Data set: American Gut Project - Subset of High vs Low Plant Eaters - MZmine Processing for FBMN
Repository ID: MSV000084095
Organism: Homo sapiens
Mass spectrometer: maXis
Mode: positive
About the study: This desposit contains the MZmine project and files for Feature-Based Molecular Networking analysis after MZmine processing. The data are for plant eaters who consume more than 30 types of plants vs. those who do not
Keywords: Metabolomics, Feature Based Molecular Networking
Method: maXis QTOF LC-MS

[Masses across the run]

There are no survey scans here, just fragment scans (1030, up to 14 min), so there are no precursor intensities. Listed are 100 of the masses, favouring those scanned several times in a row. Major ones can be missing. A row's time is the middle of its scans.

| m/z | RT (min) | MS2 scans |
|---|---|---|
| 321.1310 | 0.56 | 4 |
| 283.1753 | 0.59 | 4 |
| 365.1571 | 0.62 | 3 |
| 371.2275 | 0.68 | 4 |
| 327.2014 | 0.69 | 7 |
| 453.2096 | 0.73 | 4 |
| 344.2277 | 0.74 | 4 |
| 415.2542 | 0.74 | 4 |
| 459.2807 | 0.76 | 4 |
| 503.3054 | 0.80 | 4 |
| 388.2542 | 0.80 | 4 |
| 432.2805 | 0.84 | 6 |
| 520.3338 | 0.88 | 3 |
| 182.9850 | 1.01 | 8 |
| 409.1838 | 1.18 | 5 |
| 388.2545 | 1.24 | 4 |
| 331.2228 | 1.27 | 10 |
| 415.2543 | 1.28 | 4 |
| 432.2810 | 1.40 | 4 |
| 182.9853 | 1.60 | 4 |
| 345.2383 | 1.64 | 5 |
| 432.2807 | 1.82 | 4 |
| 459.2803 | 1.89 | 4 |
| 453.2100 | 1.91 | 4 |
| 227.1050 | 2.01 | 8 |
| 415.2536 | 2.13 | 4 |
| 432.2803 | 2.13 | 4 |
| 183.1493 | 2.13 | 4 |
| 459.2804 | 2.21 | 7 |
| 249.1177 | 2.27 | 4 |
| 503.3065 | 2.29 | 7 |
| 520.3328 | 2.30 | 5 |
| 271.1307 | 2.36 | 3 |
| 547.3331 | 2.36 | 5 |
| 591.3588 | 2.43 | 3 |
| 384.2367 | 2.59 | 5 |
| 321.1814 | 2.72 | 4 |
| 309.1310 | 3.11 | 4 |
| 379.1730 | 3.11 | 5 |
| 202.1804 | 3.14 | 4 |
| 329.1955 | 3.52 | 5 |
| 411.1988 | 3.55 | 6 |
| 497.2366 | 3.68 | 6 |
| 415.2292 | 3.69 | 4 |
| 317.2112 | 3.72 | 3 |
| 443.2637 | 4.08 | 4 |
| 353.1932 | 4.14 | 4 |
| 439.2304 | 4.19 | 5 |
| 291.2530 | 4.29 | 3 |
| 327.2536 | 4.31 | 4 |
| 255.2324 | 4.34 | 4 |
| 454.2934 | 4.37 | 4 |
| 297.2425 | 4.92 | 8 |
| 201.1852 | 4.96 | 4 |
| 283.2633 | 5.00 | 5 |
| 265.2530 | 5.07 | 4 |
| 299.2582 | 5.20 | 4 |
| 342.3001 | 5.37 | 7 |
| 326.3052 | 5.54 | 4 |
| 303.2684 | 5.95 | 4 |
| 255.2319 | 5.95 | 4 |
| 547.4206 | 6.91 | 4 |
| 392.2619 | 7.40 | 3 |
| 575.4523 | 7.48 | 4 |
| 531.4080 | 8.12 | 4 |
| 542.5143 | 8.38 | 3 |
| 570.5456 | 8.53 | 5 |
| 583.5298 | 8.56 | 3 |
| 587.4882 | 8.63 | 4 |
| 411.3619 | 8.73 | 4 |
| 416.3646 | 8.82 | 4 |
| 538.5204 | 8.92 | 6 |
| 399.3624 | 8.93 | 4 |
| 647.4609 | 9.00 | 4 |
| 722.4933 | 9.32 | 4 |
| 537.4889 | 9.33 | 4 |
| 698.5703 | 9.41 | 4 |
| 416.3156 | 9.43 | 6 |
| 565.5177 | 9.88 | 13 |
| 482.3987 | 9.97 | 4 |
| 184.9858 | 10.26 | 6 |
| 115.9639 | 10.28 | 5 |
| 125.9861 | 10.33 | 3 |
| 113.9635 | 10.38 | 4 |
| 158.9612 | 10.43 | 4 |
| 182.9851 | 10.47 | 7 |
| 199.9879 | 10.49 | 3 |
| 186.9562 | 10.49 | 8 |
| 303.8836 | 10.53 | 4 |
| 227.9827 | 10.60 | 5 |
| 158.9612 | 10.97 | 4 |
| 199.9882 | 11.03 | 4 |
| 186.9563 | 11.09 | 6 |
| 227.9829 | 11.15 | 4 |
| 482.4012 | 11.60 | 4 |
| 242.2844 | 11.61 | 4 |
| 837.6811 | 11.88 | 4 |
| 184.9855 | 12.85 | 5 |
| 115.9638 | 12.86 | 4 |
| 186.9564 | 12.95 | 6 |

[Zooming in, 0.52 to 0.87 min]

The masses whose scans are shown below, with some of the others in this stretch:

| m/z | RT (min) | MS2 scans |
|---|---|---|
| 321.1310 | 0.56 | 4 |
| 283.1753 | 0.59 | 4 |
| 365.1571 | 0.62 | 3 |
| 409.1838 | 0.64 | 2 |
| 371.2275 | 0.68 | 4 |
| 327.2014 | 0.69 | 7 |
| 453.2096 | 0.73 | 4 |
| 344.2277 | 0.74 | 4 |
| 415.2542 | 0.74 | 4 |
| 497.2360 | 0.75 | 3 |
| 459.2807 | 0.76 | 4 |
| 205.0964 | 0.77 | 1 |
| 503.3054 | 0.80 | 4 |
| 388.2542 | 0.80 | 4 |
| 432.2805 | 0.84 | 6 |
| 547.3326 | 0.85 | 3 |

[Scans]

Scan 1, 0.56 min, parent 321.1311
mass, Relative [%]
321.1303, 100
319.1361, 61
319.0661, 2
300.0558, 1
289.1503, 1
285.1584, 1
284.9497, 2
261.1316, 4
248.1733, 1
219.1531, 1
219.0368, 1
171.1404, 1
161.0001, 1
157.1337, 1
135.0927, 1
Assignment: Composition C12H26KO7+; not identified further. This ion alone may not settle the call.

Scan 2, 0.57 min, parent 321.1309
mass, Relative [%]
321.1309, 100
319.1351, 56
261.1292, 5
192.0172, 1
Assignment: Composition C12H26KO7+; not identified further. This ion alone may not settle the call.

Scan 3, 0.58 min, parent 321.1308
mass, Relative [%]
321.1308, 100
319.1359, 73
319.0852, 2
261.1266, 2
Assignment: Composition C12H26KO7+; not identified further. This ion alone may not settle the call.

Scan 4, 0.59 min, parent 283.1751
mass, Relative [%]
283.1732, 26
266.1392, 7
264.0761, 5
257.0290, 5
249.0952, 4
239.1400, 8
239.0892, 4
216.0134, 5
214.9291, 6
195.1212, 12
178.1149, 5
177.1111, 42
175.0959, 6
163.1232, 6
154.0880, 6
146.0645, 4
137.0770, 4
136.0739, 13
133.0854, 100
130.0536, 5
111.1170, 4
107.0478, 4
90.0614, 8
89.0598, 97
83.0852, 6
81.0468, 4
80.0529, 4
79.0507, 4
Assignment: [M+H]+ of C12H26O7; best candidate, uncertain: Hexaethylene glycol, OCCOCCOCCOCCOCCOCCO. A better scan would help confirm this.
Possible structures for C12H26O7 [M+H]+ (probability): Hexaethylene glycol, OCCOCCOCCOCCOCCOCCO, p=54%; something else, p=46%
Peaks: 83.0852 = C6H11+; 89.0598 = C4H9O2+ (loss of C8H18O5); 111.1170 = C8H15+; 133.0854 = C6H13O3+ (loss of C6H14O4); 177.1111 = C8H17O4+ (loss of C4H10O3); 283.1732 = C12H27O7+ (precursor)

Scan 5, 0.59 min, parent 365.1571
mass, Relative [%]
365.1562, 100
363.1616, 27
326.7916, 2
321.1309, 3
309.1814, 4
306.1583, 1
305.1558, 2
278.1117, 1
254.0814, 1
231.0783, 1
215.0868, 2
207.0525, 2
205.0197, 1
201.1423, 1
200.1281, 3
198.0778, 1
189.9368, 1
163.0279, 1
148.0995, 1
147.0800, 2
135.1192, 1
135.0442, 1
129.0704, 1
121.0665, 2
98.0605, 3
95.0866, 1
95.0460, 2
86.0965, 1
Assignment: Small ions: 129.0704 C10H9+, 98.0605 C5H8NO+.

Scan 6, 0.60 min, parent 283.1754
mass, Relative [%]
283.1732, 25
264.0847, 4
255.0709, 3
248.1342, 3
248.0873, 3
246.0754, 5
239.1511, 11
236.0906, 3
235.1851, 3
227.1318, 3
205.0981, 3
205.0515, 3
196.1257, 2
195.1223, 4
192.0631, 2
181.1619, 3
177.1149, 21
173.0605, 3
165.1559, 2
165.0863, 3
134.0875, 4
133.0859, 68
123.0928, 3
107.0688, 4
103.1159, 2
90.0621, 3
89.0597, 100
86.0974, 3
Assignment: [M+H]+ of C12H26O7; best candidate, uncertain: Hexaethylene glycol, OCCOCCOCCOCCOCCOCCO. A better scan would help confirm this.
Possible structures for C12H26O7 [M+H]+ (probability): Hexaethylene glycol, OCCOCCOCCOCCOCCOCCO, p=54%; something else, p=46%
Peaks: 89.0597 = C4H9O2+ (loss of C8H18O5); 133.0859 = C6H13O3+ (loss of C6H14O4); 195.1223 = C8H19O5+ (loss of C4H8O2); 283.1732 = C12H27O7+ (precursor)

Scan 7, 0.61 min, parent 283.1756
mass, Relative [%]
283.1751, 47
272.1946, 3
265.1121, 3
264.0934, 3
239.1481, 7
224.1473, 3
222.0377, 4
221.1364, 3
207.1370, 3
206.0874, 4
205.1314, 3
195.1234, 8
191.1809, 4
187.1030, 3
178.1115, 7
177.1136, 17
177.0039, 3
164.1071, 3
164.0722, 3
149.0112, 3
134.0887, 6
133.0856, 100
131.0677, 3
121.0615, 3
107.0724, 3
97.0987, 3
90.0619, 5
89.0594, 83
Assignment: [M+H]+ of C12H26O7; best candidate, uncertain: Hexaethylene glycol, OCCOCCOCCOCCOCCOCCO. A better scan would help confirm this.
Possible structures for C12H26O7 [M+H]+ (probability): Hexaethylene glycol, OCCOCCOCCOCCOCCOCCO, p=54%; something else, p=46%
Peaks: 89.0594 = C4H9O2+ (loss of C8H18O5); 133.0856 = C6H13O3+ (loss of C6H14O4); 195.1234 = C8H19O5+ (loss of C4H8O2); 239.1481 = C10H23O6+ (loss of C2H4O); 283.1751 = C12H27O7+ (precursor)

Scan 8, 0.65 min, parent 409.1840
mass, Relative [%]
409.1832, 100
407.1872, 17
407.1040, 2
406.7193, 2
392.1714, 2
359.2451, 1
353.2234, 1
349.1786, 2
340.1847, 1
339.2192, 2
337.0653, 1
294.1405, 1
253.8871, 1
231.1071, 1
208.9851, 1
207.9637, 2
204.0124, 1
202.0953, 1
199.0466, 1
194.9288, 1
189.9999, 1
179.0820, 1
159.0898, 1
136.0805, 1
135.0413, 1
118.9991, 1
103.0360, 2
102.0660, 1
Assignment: Small ions: 102.0660 C3H8N3O+.

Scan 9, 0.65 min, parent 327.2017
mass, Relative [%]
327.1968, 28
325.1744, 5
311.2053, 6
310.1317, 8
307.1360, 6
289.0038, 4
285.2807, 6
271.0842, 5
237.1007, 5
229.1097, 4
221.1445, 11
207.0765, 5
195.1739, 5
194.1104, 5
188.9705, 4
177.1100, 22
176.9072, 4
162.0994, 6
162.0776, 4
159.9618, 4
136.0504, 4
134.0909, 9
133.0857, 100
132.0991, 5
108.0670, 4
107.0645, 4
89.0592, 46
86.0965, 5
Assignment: [M+H]+ of C14H30O8; best candidate, uncertain: heptaethylene glycol, OCCOCCOCCOCCOCCOCCOCCO.
Possible structures for C14H30O8 [M+H]+ (probability): heptaethylene glycol, OCCOCCOCCOCCOCCOCCOCCO, p=50%; something else, p=50%
Peaks: 89.0592 = C4H9O2+; 133.0857 = C6H13O3+ (loss of C8H18O5); 195.1739 = C13H23O+

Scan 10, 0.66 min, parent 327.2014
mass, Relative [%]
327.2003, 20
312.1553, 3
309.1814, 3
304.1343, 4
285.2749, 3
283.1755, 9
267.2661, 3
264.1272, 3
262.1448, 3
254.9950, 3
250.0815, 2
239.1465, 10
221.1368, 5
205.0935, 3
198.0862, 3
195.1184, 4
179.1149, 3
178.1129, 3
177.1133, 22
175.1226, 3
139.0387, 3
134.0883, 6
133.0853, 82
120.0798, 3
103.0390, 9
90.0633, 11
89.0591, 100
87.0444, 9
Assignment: Likely heptaethylene glycol, OCCOCCOCCOCCOCCOCCOCCO (C14H30O8, [M+H]+). Likely class: Organooxygen compounds. A better scan would help confirm this.
Possible structures for C14H30O8 [M+H]+ (probability): heptaethylene glycol, OCCOCCOCCOCCOCCOCCOCCO, p=76%; something else, p=24%
Peaks: 87.0444 = C4H7O2+; 89.0591 = C4H9O2+; 103.0390 = C4H7O3+; 133.0853 = C6H13O3+ (loss of C8H18O5); 283.1755 = C12H27O7+ (loss of C2H4O); 327.2003 = C14H31O8+ (precursor)

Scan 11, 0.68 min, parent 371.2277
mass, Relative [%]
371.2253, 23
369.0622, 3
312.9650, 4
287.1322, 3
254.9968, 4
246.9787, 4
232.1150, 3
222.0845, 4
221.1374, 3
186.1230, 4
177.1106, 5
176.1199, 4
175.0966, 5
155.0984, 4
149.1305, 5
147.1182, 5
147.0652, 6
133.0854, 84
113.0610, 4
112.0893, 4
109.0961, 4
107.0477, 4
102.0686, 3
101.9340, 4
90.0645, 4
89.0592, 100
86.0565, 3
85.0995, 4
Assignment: Composition C16H35O9+; not identified further. A better scan would help confirm this.
Peaks: 89.0592 = C4H9O2+; 133.0854 = C6H13O3+; 147.0652 = C6H11O4+; 175.0966 = C8H15O4+

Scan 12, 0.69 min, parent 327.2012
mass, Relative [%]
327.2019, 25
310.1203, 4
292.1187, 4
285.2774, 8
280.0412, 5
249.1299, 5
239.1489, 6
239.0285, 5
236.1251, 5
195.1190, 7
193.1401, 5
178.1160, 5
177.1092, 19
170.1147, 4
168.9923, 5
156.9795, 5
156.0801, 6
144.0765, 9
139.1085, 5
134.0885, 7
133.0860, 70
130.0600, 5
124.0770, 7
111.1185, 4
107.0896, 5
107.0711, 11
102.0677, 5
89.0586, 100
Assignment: Tentative composition C14H31O8+.

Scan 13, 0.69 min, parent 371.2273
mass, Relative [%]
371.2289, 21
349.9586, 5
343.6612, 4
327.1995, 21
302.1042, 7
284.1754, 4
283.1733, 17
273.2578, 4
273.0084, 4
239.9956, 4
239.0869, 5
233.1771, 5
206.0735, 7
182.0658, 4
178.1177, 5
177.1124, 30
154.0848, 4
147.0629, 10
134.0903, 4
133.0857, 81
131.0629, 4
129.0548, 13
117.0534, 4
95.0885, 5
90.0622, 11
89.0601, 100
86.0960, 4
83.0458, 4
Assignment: Tentative composition C16H35O9+.
Peaks: 89.0601 = C4H9O2+; 129.0548 = C6H9O3+; 133.0857 = C6H13O3+; 177.1124 = C8H17O4+ (loss of C8H18O5); 371.2289 = C16H35O9+ (precursor)

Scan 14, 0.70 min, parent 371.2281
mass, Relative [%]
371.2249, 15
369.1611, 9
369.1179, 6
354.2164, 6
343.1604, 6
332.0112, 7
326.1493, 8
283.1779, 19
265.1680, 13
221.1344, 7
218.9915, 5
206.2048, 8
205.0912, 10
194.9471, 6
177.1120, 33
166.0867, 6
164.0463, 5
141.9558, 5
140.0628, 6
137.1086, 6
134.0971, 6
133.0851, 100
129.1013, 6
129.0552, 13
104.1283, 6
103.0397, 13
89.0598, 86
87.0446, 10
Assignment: Tentative composition C16H35O9+.
Peaks: 87.0446 = C4H7O2+; 89.0598 = C4H9O2+; 103.0397 = C4H7O3+; 129.0552 = C6H9O3+; 133.0851 = C6H13O3+; 177.1120 = C8H17O4+ (loss of C8H18O5); 371.2249 = C16H35O9+ (precursor)

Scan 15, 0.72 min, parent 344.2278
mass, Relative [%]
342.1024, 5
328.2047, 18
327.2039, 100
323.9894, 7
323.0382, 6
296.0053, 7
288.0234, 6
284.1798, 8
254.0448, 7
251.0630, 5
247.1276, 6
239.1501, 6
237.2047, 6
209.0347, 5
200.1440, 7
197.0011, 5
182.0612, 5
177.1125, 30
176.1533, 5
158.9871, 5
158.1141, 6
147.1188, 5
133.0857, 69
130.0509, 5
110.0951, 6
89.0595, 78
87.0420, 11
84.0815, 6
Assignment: Comes out with scan 10, and together they fit one molecule, C14H30O8, as [M+H]+ there and [M+NH4]+ here. So this ion is probably C14H34NO8+.
Peaks: 89.0595 = C4H9O2+; 133.0857 = C6H13O3+; 177.1125 = C8H17O4+

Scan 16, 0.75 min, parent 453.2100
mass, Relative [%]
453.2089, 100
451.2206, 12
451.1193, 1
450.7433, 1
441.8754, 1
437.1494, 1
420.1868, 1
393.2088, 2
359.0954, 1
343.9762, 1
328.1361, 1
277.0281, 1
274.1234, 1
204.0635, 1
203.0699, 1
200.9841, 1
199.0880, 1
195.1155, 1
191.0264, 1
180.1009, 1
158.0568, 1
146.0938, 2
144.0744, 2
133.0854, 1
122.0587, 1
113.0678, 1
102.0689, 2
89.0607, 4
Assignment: Tentative composition C18H38KO10+. This ion alone may not settle the call.

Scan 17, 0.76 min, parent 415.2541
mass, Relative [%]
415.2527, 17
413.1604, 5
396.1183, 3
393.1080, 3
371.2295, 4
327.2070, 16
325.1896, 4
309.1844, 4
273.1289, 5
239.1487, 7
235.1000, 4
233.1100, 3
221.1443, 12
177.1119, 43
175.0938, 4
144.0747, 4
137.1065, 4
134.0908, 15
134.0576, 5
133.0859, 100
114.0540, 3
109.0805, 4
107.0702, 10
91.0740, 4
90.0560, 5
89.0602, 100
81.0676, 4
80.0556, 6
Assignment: Likely Nonaethylene glycol, OCCOCCOCCOCCOCCOCCOCCOCCOCCO (C18H38O10, [M+H]+). Likely class: Organooxygen compounds.
Possible structures for C18H38O10 [M+H]+ (probability): Nonaethylene glycol, OCCOCCOCCOCCOCCOCCOCCOCCOCCO, p=82%; something else, p=18%
Peaks: 89.0602 = C4H9O2+; 107.0702 = C4H11O3+; 133.0859 = C6H13O3+; 177.1119 = C8H17O4+; 239.1487 = C10H23O6+ (loss of C8H16O4); 415.2527 = C18H39O10+ (precursor)

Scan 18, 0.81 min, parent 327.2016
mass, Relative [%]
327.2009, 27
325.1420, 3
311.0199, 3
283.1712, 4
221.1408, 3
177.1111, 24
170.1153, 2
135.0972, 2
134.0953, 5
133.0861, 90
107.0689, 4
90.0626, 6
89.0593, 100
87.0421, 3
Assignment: [M+H]+ of C14H30O8; best candidate, uncertain: heptaethylene glycol, OCCOCCOCCOCCOCCOCCOCCO. A better scan would help confirm this.
Possible structures for C14H30O8 [M+H]+ (probability): heptaethylene glycol, OCCOCCOCCOCCOCCOCCOCCO, p=68%; something else, p=32%
Peaks: 89.0593 = C4H9O2+; 133.0861 = C6H13O3+ (loss of C8H18O5); 177.1111 = C8H17O4+ (loss of C6H14O4); 327.2009 = C14H31O8+ (precursor)

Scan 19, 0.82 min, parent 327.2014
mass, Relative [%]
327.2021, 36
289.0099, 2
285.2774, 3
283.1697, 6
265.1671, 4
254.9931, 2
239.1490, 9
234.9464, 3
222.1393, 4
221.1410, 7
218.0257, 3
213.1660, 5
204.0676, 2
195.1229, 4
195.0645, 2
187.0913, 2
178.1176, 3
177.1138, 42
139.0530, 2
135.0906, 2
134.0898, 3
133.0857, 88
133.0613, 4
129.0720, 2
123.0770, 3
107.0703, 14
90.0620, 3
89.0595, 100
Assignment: [M+H]+ of C14H30O8; best candidate, uncertain: heptaethylene glycol, OCCOCCOCCOCCOCCOCCOCCO. Likely class: Organooxygen compounds. A better scan would help confirm this.
Possible structures for C14H30O8 [M+H]+ (probability): heptaethylene glycol, OCCOCCOCCOCCOCCOCCOCCO, p=68%; something else, p=32%
Peaks: 89.0595 = C4H9O2+; 107.0703 = C4H11O3+; 133.0857 = C6H13O3+ (loss of C8H18O5); 239.1490 = C10H23O6+ (loss of C4H8O2); 327.2021 = C14H31O8+ (precursor)

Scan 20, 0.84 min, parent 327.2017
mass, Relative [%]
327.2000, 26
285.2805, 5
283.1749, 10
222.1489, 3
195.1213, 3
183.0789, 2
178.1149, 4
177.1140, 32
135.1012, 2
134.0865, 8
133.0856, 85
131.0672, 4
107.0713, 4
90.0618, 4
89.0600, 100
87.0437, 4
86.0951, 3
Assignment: [M+H]+ of C14H30O8; best candidate, uncertain: heptaethylene glycol, OCCOCCOCCOCCOCCOCCOCCO. A better scan would help confirm this.
Possible structures for C14H30O8 [M+H]+ (probability): heptaethylene glycol, OCCOCCOCCOCCOCCOCCOCCO, p=52%; something else, p=48%
Peaks: 89.0600 = C4H9O2+; 133.0856 = C6H13O3+ (loss of C8H18O5); 283.1749 = C12H27O7+ (loss of C2H4O); 327.2000 = C14H31O8+ (precursor)

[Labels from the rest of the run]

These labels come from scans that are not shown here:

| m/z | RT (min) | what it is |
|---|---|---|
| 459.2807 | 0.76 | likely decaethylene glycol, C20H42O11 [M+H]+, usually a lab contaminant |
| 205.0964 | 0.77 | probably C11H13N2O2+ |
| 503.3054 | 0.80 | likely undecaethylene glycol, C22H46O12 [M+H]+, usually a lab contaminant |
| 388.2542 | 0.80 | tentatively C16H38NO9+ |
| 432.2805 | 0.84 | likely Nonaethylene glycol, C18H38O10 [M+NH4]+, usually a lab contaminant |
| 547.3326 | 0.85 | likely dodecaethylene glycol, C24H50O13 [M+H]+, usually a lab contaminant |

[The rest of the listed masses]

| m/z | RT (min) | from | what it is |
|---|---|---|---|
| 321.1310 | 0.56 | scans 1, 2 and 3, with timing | probably [M+K]+ of the molecule that gives 283.1753 (tentatively Hexaethylene glycol), usually a lab contaminant |
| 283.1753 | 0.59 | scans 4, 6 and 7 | tentatively Hexaethylene glycol, C12H26O7 [M+H]+, usually a lab contaminant |
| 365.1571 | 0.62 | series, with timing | probably [M+K]+ of the molecule that gives 327.2014 (likely heptaethylene glycol), usually a lab contaminant |
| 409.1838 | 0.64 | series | probably a PEG-type polymer or detergent, in a series 44.026 Da apart in neutral mass |
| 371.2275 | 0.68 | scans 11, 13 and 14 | probably C16H35O9+, in a PEG-type series, so probably a contaminant |
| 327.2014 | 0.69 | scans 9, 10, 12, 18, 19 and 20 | likely heptaethylene glycol, C14H30O8 [M+H]+, usually a lab contaminant |
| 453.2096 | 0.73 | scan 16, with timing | probably [M+K]+ of the molecule that gives 415.2542 (likely Nonaethylene glycol), usually a lab contaminant |
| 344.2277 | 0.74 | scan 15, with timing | probably [M+NH4]+ of the molecule that gives 327.2014 (likely heptaethylene glycol), usually a lab contaminant |
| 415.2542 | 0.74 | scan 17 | likely Nonaethylene glycol, C18H38O10 [M+H]+, usually a lab contaminant |
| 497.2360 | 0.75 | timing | probably [M+K]+ of the molecule that gives 459.2807 (likely decaethylene glycol), usually a lab contaminant |

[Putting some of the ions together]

- At 0.59 min, 2 masses probably come from one molecule, tentatively Hexaethylene glycol (C12H26O7), usually a lab contaminant: 283.1753 [M+H]+ and 321.1310 [M+K]+.
- At 0.69 min, 3 masses probably come from one molecule, likely heptaethylene glycol (C14H30O8), usually a lab contaminant: 327.2014 [M+H]+, 344.2277 [M+NH4]+ and 365.1571 [M+K]+.
- At 0.74 min, 2 masses probably come from one molecule, likely Nonaethylene glycol (C18H38O10), usually a lab contaminant: 415.2542 [M+H]+ and 453.2096 [M+K]+.
- At 0.76 min, 2 masses probably come from one molecule, likely decaethylene glycol (C20H42O11), usually a lab contaminant: 459.2807 [M+H]+ and 497.2360 [M+K]+.